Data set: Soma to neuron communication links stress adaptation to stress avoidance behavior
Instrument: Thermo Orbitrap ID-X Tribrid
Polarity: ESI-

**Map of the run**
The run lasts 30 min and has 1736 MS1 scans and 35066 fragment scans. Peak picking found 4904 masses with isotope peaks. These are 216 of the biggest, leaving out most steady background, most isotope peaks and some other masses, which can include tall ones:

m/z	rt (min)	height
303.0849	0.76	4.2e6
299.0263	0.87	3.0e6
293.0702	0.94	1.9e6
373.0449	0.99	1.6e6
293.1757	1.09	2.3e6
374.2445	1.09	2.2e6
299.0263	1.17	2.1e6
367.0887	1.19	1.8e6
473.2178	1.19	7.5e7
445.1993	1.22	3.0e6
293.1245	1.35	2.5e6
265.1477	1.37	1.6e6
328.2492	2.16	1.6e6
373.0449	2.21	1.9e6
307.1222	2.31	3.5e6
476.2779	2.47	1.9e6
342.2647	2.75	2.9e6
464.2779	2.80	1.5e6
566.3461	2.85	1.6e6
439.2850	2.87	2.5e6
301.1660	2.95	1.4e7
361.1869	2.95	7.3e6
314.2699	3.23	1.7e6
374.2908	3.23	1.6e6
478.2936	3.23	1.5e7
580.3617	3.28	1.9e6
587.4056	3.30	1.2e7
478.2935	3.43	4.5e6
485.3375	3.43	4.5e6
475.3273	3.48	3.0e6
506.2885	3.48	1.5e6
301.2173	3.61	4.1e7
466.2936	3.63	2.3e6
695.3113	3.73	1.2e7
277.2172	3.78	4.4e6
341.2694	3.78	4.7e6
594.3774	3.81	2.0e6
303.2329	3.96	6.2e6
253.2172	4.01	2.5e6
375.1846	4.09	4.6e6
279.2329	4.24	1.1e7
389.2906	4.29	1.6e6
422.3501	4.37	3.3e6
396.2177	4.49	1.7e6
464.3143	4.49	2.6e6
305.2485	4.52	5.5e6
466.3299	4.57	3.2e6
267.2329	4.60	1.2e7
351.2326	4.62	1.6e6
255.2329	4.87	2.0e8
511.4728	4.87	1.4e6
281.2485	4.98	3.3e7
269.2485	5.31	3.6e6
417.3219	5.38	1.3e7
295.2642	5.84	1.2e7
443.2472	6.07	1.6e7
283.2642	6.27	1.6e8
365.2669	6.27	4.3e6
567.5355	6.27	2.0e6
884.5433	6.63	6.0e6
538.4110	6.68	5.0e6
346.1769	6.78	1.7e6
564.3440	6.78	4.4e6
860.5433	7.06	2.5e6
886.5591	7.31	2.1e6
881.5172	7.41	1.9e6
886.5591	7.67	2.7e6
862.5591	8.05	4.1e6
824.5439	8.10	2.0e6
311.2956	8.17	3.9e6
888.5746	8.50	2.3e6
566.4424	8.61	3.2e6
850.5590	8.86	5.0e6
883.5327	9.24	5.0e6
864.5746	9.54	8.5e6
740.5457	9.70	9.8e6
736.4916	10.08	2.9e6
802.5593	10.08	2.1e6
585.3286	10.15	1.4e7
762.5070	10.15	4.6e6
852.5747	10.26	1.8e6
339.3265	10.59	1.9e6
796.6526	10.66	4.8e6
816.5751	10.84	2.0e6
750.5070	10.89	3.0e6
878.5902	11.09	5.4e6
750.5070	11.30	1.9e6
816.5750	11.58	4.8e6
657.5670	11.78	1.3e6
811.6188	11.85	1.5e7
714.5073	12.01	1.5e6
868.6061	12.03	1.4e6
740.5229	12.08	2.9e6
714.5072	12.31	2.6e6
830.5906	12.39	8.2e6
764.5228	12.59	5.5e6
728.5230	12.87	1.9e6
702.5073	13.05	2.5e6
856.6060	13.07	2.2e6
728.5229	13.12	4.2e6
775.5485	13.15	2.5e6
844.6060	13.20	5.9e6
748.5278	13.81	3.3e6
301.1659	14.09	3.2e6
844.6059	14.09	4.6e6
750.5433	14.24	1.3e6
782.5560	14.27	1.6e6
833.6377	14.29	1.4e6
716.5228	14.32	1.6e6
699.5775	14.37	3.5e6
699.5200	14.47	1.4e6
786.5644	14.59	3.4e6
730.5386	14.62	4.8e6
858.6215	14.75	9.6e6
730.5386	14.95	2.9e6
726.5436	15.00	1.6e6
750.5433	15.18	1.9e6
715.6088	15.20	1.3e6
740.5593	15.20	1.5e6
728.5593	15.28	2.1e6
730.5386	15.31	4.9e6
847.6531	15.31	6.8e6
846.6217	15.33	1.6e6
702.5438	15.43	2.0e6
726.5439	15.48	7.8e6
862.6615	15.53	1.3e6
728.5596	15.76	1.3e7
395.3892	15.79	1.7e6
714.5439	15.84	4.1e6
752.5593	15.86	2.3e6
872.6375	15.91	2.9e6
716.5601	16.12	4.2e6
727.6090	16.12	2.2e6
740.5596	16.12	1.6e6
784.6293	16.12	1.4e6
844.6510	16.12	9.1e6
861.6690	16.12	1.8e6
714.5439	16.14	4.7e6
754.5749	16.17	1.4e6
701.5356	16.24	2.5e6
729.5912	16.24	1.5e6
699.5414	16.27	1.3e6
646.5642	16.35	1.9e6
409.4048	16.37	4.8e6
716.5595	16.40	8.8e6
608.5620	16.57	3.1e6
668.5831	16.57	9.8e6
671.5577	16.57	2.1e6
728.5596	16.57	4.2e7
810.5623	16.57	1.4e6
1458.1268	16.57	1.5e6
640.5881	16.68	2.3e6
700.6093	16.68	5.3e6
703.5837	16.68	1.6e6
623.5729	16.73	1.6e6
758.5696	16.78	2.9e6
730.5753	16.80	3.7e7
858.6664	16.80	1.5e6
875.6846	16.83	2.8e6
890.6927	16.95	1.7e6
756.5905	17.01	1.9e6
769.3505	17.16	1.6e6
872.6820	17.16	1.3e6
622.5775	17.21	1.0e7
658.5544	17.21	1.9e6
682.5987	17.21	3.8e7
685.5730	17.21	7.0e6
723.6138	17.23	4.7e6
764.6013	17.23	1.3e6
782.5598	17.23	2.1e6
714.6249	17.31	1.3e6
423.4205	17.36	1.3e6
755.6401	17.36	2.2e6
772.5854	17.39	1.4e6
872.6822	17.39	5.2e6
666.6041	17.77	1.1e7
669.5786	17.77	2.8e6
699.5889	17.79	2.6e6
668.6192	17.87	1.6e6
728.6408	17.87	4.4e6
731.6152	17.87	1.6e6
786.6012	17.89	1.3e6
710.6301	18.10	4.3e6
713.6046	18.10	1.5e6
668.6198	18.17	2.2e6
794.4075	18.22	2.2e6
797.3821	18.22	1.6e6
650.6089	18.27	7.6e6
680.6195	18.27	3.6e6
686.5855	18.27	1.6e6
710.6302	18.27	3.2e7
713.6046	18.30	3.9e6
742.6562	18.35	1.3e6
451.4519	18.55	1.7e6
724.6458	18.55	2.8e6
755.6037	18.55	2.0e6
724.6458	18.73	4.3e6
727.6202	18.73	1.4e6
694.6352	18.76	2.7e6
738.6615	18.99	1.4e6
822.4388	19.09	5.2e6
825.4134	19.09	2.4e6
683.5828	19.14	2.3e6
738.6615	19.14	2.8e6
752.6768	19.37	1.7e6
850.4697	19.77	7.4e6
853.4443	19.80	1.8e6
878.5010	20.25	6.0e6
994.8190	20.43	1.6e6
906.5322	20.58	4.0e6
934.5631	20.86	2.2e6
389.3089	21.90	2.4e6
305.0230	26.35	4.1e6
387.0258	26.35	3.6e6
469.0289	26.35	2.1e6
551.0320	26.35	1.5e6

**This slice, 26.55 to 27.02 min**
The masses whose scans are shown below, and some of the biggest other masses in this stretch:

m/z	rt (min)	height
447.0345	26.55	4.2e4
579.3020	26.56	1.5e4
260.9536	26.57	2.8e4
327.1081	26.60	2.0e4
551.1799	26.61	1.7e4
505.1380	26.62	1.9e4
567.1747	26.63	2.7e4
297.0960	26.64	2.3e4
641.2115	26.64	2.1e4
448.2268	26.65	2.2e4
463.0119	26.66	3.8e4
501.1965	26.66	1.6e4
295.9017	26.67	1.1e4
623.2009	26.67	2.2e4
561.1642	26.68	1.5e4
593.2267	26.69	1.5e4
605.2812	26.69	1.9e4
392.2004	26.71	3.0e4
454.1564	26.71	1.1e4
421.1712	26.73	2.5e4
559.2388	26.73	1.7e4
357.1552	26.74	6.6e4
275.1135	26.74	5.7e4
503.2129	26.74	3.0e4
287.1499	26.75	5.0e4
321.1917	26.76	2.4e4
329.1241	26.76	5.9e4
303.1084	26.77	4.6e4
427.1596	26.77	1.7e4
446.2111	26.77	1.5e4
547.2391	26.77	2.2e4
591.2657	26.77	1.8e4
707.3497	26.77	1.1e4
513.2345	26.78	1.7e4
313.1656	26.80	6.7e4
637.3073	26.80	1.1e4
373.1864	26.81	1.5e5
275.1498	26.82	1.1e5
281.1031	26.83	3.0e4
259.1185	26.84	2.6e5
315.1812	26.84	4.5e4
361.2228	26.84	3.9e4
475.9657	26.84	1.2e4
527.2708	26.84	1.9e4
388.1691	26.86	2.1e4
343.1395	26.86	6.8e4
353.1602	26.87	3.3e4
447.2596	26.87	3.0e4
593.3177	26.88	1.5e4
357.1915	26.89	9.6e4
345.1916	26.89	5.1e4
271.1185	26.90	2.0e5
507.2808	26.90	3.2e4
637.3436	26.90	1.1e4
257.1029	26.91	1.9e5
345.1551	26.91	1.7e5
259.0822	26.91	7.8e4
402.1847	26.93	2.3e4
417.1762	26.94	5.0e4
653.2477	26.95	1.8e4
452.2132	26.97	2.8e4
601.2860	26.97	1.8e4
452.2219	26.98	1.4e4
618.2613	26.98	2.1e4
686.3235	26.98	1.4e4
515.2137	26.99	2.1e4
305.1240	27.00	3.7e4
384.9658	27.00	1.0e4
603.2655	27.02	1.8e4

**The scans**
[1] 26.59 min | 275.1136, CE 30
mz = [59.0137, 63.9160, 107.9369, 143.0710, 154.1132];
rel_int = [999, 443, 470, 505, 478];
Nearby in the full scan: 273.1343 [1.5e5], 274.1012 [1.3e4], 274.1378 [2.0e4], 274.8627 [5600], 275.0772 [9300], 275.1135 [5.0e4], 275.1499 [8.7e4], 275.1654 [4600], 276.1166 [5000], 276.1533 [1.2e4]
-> Composition C12H19O7-; not identified further. Estimated probability 0.92.
Peak assignments:
59.0137 C2H3O2-
143.0710 C7H11O3- (loss of C5H8O4)

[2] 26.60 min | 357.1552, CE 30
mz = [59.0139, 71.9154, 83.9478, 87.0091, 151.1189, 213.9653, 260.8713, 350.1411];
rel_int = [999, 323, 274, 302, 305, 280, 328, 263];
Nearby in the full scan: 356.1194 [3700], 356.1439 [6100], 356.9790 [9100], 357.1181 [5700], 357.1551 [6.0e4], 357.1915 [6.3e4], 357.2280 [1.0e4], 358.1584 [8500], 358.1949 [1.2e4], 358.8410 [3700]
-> Composition C17H25O8-; not identified further. A better scan would help confirm this. Much of the strong signal is not assigned to this ion. The spectrum may be mixed.

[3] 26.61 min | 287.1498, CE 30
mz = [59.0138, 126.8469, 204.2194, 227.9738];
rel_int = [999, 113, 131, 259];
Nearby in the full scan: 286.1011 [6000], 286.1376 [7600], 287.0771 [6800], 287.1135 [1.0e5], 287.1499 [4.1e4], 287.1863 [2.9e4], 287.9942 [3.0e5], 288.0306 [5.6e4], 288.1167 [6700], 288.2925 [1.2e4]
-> Composition C14H23O6-; not identified further. Estimated probability 0.91.
Peak assignments:
59.0138 C2H3O2-

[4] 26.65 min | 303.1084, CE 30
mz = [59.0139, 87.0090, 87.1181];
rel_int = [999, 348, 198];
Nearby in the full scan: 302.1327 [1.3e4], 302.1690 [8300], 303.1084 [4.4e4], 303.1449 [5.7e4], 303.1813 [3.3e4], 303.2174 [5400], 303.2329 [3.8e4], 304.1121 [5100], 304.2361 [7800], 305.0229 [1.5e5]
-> Composition C13H19O8-; not identified further. Estimated probability 0.96.
Peak assignments:
59.0139 C2H3O2-
87.0090 C3H3O3-
87.1181 C6H15-

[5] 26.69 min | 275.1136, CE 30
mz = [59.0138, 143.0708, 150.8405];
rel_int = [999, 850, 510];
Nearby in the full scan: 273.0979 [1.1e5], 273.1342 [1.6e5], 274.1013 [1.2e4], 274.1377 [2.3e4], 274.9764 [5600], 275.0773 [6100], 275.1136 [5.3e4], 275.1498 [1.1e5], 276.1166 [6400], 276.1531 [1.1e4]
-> Composition C12H19O7-; not identified further. Estimated probability 0.92.
Peak assignments:
59.0138 C2H3O2-
143.0708 C7H11O3- (loss of C5H8O4)

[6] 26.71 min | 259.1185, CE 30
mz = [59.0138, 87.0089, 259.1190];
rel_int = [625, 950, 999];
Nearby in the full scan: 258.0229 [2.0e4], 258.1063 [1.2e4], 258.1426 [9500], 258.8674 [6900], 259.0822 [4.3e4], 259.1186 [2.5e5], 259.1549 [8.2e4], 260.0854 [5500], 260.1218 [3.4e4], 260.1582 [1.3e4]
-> Composition C12H19O6-; not identified further. Estimated probability 0.98.
Peak assignments:
59.0138 C2H3O2-
87.0089 C3H3O3- (loss of C9H16O3)
259.1190 precursor

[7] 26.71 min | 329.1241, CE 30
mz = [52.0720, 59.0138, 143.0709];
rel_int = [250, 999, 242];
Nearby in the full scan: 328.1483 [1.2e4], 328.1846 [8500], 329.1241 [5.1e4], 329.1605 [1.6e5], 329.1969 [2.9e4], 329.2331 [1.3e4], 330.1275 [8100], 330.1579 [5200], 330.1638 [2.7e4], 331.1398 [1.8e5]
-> Composition C15H21O8-; not identified further. Estimated probability 0.90.
Peak assignments:
59.0138 C2H3O2-
143.0709 C7H11O3- (loss of C8H10O5)

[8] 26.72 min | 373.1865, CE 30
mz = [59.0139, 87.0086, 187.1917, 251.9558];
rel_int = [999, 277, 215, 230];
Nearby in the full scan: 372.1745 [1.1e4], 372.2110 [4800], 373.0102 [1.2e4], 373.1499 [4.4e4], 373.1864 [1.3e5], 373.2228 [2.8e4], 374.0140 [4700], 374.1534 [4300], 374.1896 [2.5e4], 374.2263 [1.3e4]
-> Composition C18H29O8-; not identified further. Estimated probability 0.93.
Peak assignments:
59.0139 C2H3O2-
87.0086 C3H3O3-

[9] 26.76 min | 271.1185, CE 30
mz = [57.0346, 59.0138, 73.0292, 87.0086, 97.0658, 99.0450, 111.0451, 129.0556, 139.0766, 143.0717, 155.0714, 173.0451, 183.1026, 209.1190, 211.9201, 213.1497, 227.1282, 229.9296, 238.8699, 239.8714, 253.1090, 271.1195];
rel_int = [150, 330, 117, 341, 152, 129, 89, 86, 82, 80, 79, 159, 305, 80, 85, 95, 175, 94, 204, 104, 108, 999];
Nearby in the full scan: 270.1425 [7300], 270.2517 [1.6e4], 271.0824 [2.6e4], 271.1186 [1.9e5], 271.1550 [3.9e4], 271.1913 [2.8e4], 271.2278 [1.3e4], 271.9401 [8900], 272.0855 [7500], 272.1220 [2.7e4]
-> Composition C13H19O6-; not identified further. Estimated probability 0.98.
Peak assignments:
57.0346 C3H5O-
59.0138 C2H3O2-
73.0292 C3H5O2- (loss of C10H14O4)
87.0086 C3H3O3- (loss of C10H16O3)
97.0658 C6H9O- (loss of C7H10O5)
99.0450 C5H7O2- (loss of C8H12O4)
111.0451 C6H7O2- (loss of C7H12O4)
129.0556 C6H9O3- (loss of C7H10O3)
139.0766 C8H11O2- (loss of C5H8O4)
143.0717 C7H11O3- (loss of C6H8O3)
155.0714 C8H11O3- (loss of C5H8O3)
173.0451 C7H9O5- (loss of C6H10O)
183.1026 C10H15O3- (loss of C3H4O3)
209.1190 C12H17O3- (loss of CH2O3)
227.1282 C12H19O4- (loss of CO2)
253.1090 C13H17O5- (loss of H2O)
271.1195 precursor

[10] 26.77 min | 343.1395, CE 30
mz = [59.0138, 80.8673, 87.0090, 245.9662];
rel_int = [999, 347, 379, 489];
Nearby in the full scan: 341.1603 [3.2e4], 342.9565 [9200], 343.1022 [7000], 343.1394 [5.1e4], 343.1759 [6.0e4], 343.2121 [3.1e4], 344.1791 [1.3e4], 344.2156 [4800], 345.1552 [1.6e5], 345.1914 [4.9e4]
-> Composition C16H23O8-; not identified further. Estimated probability 0.90.
Peak assignments:
59.0138 C2H3O2-
87.0090 C3H3O3-

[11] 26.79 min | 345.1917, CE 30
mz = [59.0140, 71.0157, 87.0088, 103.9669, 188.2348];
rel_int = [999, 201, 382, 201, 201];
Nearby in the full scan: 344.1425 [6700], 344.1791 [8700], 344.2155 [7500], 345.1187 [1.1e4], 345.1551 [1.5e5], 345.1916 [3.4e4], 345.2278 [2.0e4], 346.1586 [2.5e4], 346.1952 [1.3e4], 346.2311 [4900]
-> Composition C17H29O7-; not identified further. Estimated probability 0.91.
Peak assignments:
59.0140 C2H3O2-
87.0088 C3H3O3-

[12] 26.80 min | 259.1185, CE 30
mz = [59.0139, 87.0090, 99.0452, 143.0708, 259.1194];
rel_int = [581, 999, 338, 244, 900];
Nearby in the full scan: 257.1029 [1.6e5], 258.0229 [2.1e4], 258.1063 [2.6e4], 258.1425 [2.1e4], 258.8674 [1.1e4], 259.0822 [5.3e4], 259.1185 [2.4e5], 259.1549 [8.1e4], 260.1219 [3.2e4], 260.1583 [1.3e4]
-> Composition C12H19O6-; not identified further. Estimated probability 1.00.
Peak assignments:
59.0139 C2H3O2-
87.0090 C3H3O3- (loss of C9H16O3)
99.0452 C5H7O2- (loss of C7H12O4)
143.0708 C7H11O3- (loss of C5H8O3)
259.1194 precursor

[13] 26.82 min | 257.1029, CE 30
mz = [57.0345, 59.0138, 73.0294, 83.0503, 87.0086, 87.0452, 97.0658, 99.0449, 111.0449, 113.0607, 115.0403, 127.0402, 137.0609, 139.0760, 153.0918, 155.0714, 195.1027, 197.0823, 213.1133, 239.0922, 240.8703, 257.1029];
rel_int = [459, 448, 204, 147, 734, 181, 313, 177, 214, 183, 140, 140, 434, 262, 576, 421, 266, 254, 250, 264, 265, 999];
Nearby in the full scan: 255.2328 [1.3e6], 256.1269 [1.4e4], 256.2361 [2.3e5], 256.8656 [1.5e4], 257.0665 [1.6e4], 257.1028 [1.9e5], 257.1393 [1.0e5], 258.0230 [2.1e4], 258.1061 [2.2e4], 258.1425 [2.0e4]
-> Composition C12H17O6-; not identified further. Estimated probability 0.99.
Peak assignments:
57.0345 C3H5O-
59.0138 C2H3O2- (loss of C10H14O4)
73.0294 C3H5O2- (loss of C9H12O4)
83.0503 C5H7O- (loss of C7H10O5)
87.0086 C3H3O3- (loss of C9H14O3)
87.0452 C4H7O2- (loss of C8H10O4)
97.0658 C6H9O- (loss of C6H8O5)
99.0449 C5H7O2- (loss of C7H10O4)
111.0449 C6H7O2- (loss of C6H10O4)
113.0607 C6H9O2- (loss of C6H8O4)
115.0403 C5H7O3- (loss of C7H10O3)
127.0402 C6H7O3- (loss of C6H10O3)
137.0609 C8H9O2- (loss of C4H8O4)
139.0760 C8H11O2- (loss of C4H6O4)
153.0918 C9H13O2- (loss of C3H4O4)
155.0714 C8H11O3- (loss of C4H6O3)
195.1027 C11H15O3- (loss of CH2O3)
197.0823 C10H13O4- (loss of C2H4O2)
213.1133 C11H17O4- (loss of CO2)
239.0922 C12H15O5- (loss of H2O)
257.1029 precursor

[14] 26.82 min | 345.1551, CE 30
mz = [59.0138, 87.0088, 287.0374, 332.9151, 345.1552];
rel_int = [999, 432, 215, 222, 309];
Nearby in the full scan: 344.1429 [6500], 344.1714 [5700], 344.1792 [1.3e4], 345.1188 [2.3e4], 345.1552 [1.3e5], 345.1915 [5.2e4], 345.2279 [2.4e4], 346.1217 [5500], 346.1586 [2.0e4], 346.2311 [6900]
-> Composition C16H25O8-; not identified further. Estimated probability 0.97.
Peak assignments:
59.0138 C2H3O2-
87.0088 C3H3O3-
345.1552 precursor

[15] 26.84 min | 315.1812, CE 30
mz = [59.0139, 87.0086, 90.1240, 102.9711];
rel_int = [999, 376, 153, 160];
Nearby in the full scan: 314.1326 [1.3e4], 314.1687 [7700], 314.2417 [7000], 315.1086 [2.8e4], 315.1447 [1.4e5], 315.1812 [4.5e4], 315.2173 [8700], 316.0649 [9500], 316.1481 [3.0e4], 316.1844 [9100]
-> Composition C16H27O6-; not identified further. Estimated probability 0.97.
Peak assignments:
59.0139 C2H3O2-
87.0086 C3H3O3-

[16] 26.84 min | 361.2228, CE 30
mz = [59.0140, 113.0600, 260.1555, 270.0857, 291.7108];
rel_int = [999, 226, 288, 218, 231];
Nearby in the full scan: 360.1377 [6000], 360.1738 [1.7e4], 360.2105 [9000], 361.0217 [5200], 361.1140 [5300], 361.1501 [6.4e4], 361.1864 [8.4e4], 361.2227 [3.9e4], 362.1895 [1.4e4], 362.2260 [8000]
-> Composition C18H33O7-; not identified further. Estimated probability 0.98.
Peak assignments:
59.0140 C2H3O2-
113.0600 C6H9O2-

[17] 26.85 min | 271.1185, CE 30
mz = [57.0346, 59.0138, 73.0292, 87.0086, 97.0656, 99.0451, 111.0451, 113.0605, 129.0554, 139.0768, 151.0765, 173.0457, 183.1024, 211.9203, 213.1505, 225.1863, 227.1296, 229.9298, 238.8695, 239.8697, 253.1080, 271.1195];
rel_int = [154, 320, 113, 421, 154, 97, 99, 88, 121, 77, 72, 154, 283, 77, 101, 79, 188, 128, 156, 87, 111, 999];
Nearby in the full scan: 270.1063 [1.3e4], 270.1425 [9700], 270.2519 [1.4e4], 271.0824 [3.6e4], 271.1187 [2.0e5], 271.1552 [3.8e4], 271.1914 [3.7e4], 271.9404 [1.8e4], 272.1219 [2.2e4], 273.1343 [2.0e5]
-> Composition C13H19O6-; not identified further. Estimated probability 0.98.
Peak assignments:
57.0346 C3H5O-
59.0138 C2H3O2-
73.0292 C3H5O2- (loss of C10H14O4)
87.0086 C3H3O3- (loss of C10H16O3)
97.0656 C6H9O- (loss of C7H10O5)
99.0451 C5H7O2- (loss of C8H12O4)
111.0451 C6H7O2- (loss of C7H12O4)
113.0605 C6H9O2- (loss of C7H10O4)
129.0554 C6H9O3- (loss of C7H10O3)
139.0768 C8H11O2- (loss of C5H8O4)
151.0765 C9H11O2- (loss of C4H8O4)
173.0457 C7H9O5- (loss of C6H10O)
183.1024 C10H15O3- (loss of C3H4O3)
227.1296 C12H19O4- (loss of CO2)
253.1080 C13H17O5- (loss of H2O)
271.1195 precursor

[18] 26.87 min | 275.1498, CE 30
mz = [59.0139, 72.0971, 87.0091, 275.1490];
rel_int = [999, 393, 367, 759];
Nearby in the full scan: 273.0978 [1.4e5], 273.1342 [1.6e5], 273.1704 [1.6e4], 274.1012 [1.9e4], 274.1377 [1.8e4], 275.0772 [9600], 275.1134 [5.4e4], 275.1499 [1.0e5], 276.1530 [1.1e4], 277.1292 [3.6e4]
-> Composition C13H23O6-; not identified further. Estimated probability 0.93.
Peak assignments:
59.0139 C2H3O2-
87.0091 C3H3O3- (loss of C10H20O3)
275.1490 precursor

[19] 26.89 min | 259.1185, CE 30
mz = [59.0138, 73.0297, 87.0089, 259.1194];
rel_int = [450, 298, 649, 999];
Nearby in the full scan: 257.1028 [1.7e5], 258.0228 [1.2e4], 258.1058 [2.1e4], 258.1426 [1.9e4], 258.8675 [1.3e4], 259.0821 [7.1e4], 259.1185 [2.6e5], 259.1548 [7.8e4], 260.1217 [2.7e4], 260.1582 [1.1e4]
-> Composition C12H19O6-; not identified further. Estimated probability 0.99.
Peak assignments:
59.0138 C2H3O2-
73.0297 C3H5O2- (loss of C9H14O4)
87.0089 C3H3O3- (loss of C9H16O3)
259.1194 precursor

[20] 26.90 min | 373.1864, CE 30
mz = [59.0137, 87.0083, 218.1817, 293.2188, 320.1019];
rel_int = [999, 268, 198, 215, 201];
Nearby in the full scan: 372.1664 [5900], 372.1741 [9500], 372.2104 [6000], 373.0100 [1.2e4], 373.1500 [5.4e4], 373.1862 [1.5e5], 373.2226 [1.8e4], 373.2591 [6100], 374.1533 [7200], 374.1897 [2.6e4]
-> Composition C18H29O8-; not identified further. Estimated probability 0.98.
Peak assignments:
59.0137 C2H3O2-
87.0083 C3H3O3-

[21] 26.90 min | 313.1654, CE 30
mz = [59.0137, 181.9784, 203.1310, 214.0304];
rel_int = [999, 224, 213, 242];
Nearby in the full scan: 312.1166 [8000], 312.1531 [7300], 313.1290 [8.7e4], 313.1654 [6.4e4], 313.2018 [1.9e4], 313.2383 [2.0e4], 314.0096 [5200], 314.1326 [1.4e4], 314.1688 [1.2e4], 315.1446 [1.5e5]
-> Composition C16H25O6-; not identified further. Estimated probability 0.90.
Peak assignments:
59.0137 C2H3O2-

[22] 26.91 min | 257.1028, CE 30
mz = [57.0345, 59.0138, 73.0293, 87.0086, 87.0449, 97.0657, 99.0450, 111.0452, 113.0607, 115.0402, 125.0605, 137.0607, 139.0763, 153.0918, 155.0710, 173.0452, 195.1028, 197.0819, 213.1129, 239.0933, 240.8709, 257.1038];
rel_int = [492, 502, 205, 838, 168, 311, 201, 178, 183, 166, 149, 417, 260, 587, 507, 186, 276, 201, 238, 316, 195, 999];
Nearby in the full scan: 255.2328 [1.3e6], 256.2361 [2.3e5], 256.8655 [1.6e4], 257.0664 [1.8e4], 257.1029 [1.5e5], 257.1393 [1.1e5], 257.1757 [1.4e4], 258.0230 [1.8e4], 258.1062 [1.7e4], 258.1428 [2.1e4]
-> Composition C12H17O6-; not identified further. Estimated probability 1.00.
Peak assignments:
57.0345 C3H5O-
59.0138 C2H3O2- (loss of C10H14O4)
73.0293 C3H5O2- (loss of C9H12O4)
87.0086 C3H3O3- (loss of C9H14O3)
87.0449 C4H7O2- (loss of C8H10O4)
97.0657 C6H9O- (loss of C6H8O5)
99.0450 C5H7O2- (loss of C7H10O4)
111.0452 C6H7O2- (loss of C6H10O4)
113.0607 C6H9O2- (loss of C6H8O4)
115.0402 C5H7O3- (loss of C7H10O3)
125.0605 C7H9O2- (loss of C5H8O4)
137.0607 C8H9O2- (loss of C4H8O4)
139.0763 C8H11O2- (loss of C4H6O4)
153.0918 C9H13O2- (loss of C3H4O4)
155.0710 C8H11O3- (loss of C4H6O3)
173.0452 C7H9O5- (loss of C5H8O)
195.1028 C11H15O3- (loss of CH2O3)
197.0819 C10H13O4- (loss of C2H4O2)
213.1129 C11H17O4- (loss of CO2)
239.0933 C12H15O5- (loss of H2O)
257.1038 precursor

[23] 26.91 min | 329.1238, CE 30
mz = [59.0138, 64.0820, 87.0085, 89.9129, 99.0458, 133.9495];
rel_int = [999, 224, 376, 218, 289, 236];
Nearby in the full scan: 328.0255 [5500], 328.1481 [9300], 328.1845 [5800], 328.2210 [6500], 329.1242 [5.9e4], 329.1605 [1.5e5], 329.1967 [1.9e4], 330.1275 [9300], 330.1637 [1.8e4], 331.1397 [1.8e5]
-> Composition C15H21O8-; not identified further. Estimated probability 0.98.
Peak assignments:
59.0138 C2H3O2-
87.0085 C3H3O3-
99.0458 C5H7O2-

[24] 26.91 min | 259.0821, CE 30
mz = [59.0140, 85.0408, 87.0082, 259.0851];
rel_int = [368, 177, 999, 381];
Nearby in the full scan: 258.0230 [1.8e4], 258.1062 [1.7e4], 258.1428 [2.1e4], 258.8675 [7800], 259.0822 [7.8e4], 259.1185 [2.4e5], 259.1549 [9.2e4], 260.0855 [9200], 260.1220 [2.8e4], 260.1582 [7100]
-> Composition C11H15O7-; not identified further. Estimated probability 1.00.
Peak assignments:
59.0140 C2H3O2-
87.0082 C3H3O3- (loss of C8H12O4)
259.0851 precursor

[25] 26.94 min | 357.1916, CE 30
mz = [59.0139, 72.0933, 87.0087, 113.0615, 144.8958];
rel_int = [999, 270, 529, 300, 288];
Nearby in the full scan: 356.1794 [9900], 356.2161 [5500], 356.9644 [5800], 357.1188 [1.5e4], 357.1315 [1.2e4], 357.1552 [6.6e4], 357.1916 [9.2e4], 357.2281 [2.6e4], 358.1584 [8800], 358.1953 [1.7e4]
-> Composition C18H29O7-; not identified further. Estimated probability 0.99.
Peak assignments:
59.0139 C2H3O2-
87.0087 C3H3O3-
113.0615 C6H9O2-

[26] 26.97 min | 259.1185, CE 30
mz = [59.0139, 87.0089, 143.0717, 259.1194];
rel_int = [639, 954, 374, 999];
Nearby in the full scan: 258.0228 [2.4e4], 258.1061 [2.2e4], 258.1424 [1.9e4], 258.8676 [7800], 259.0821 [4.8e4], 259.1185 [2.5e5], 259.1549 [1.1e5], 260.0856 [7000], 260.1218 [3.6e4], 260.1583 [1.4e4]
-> Composition C12H19O6-; not identified further. Estimated probability 0.99.
Peak assignments:
59.0139 C2H3O2-
87.0089 C3H3O3- (loss of C9H16O3)
143.0717 C7H11O3- (loss of C5H8O3)
259.1194 precursor

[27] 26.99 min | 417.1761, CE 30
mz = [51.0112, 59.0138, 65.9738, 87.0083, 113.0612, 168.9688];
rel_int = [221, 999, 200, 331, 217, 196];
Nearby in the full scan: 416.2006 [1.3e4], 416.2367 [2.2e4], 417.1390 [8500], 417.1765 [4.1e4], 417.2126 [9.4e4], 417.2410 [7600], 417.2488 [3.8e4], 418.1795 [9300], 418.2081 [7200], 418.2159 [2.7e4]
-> Composition C19H29O10-; not identified further. Estimated probability 0.98.
Peak assignments:
59.0138 C2H3O2-
87.0083 C3H3O3-
113.0612 C6H9O2-

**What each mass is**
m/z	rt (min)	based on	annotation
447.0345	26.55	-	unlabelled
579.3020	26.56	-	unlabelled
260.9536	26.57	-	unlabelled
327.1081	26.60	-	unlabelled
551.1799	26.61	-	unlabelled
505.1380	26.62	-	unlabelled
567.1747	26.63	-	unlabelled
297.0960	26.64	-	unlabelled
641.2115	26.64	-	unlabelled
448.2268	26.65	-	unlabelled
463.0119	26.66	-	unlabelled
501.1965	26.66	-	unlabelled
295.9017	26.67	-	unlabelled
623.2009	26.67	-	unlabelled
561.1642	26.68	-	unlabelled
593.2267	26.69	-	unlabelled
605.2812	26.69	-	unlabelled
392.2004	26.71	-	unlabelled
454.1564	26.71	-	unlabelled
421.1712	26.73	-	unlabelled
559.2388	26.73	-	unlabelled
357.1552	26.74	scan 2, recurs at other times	probably C17H25O8- (the spectrum may be mixed) (perhaps background, or a peak's tail)
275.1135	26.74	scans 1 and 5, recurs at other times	C12H19O7- (perhaps background, or a peak's tail)
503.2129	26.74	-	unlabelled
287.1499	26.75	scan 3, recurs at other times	C14H23O6- (perhaps background, or a peak's tail)
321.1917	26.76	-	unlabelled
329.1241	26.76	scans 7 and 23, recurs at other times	C15H21O8- (perhaps background, or a peak's tail)
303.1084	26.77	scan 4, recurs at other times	C13H19O8- (perhaps background, or a peak's tail)
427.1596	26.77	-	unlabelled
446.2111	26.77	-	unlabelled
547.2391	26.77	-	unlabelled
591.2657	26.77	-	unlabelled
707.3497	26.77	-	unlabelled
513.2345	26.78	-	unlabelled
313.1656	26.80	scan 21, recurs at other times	C16H25O6- (perhaps background, or a peak's tail)
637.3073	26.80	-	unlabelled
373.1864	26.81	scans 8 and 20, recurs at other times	C18H29O8- (perhaps background, or a peak's tail)
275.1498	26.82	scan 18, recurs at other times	C13H23O6- (perhaps background, or a peak's tail)
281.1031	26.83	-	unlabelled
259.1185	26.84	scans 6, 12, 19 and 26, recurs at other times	C12H19O6- (perhaps background, or a peak's tail)
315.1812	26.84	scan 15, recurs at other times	C16H27O6- (perhaps background, or a peak's tail)
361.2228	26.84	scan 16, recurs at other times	C18H33O7- (perhaps background, or a peak's tail)
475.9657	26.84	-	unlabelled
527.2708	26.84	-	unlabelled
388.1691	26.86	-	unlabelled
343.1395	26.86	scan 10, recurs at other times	C16H23O8- (perhaps background, or a peak's tail)
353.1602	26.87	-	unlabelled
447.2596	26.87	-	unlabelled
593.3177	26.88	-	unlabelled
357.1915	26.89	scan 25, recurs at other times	C18H29O7- (perhaps background, or a peak's tail)
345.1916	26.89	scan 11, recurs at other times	C17H29O7- (perhaps background, or a peak's tail)
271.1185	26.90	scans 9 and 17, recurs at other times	C13H19O6- (perhaps background, or a peak's tail)
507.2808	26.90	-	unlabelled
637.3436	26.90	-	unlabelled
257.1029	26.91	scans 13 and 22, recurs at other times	C12H17O6- (perhaps background, or a peak's tail)
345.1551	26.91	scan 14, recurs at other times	C16H25O8- (perhaps background, or a peak's tail)
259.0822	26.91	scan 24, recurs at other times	C11H15O7- (perhaps background, or a peak's tail)
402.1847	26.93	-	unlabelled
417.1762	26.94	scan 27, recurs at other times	C19H29O10- (perhaps background, or a peak's tail)
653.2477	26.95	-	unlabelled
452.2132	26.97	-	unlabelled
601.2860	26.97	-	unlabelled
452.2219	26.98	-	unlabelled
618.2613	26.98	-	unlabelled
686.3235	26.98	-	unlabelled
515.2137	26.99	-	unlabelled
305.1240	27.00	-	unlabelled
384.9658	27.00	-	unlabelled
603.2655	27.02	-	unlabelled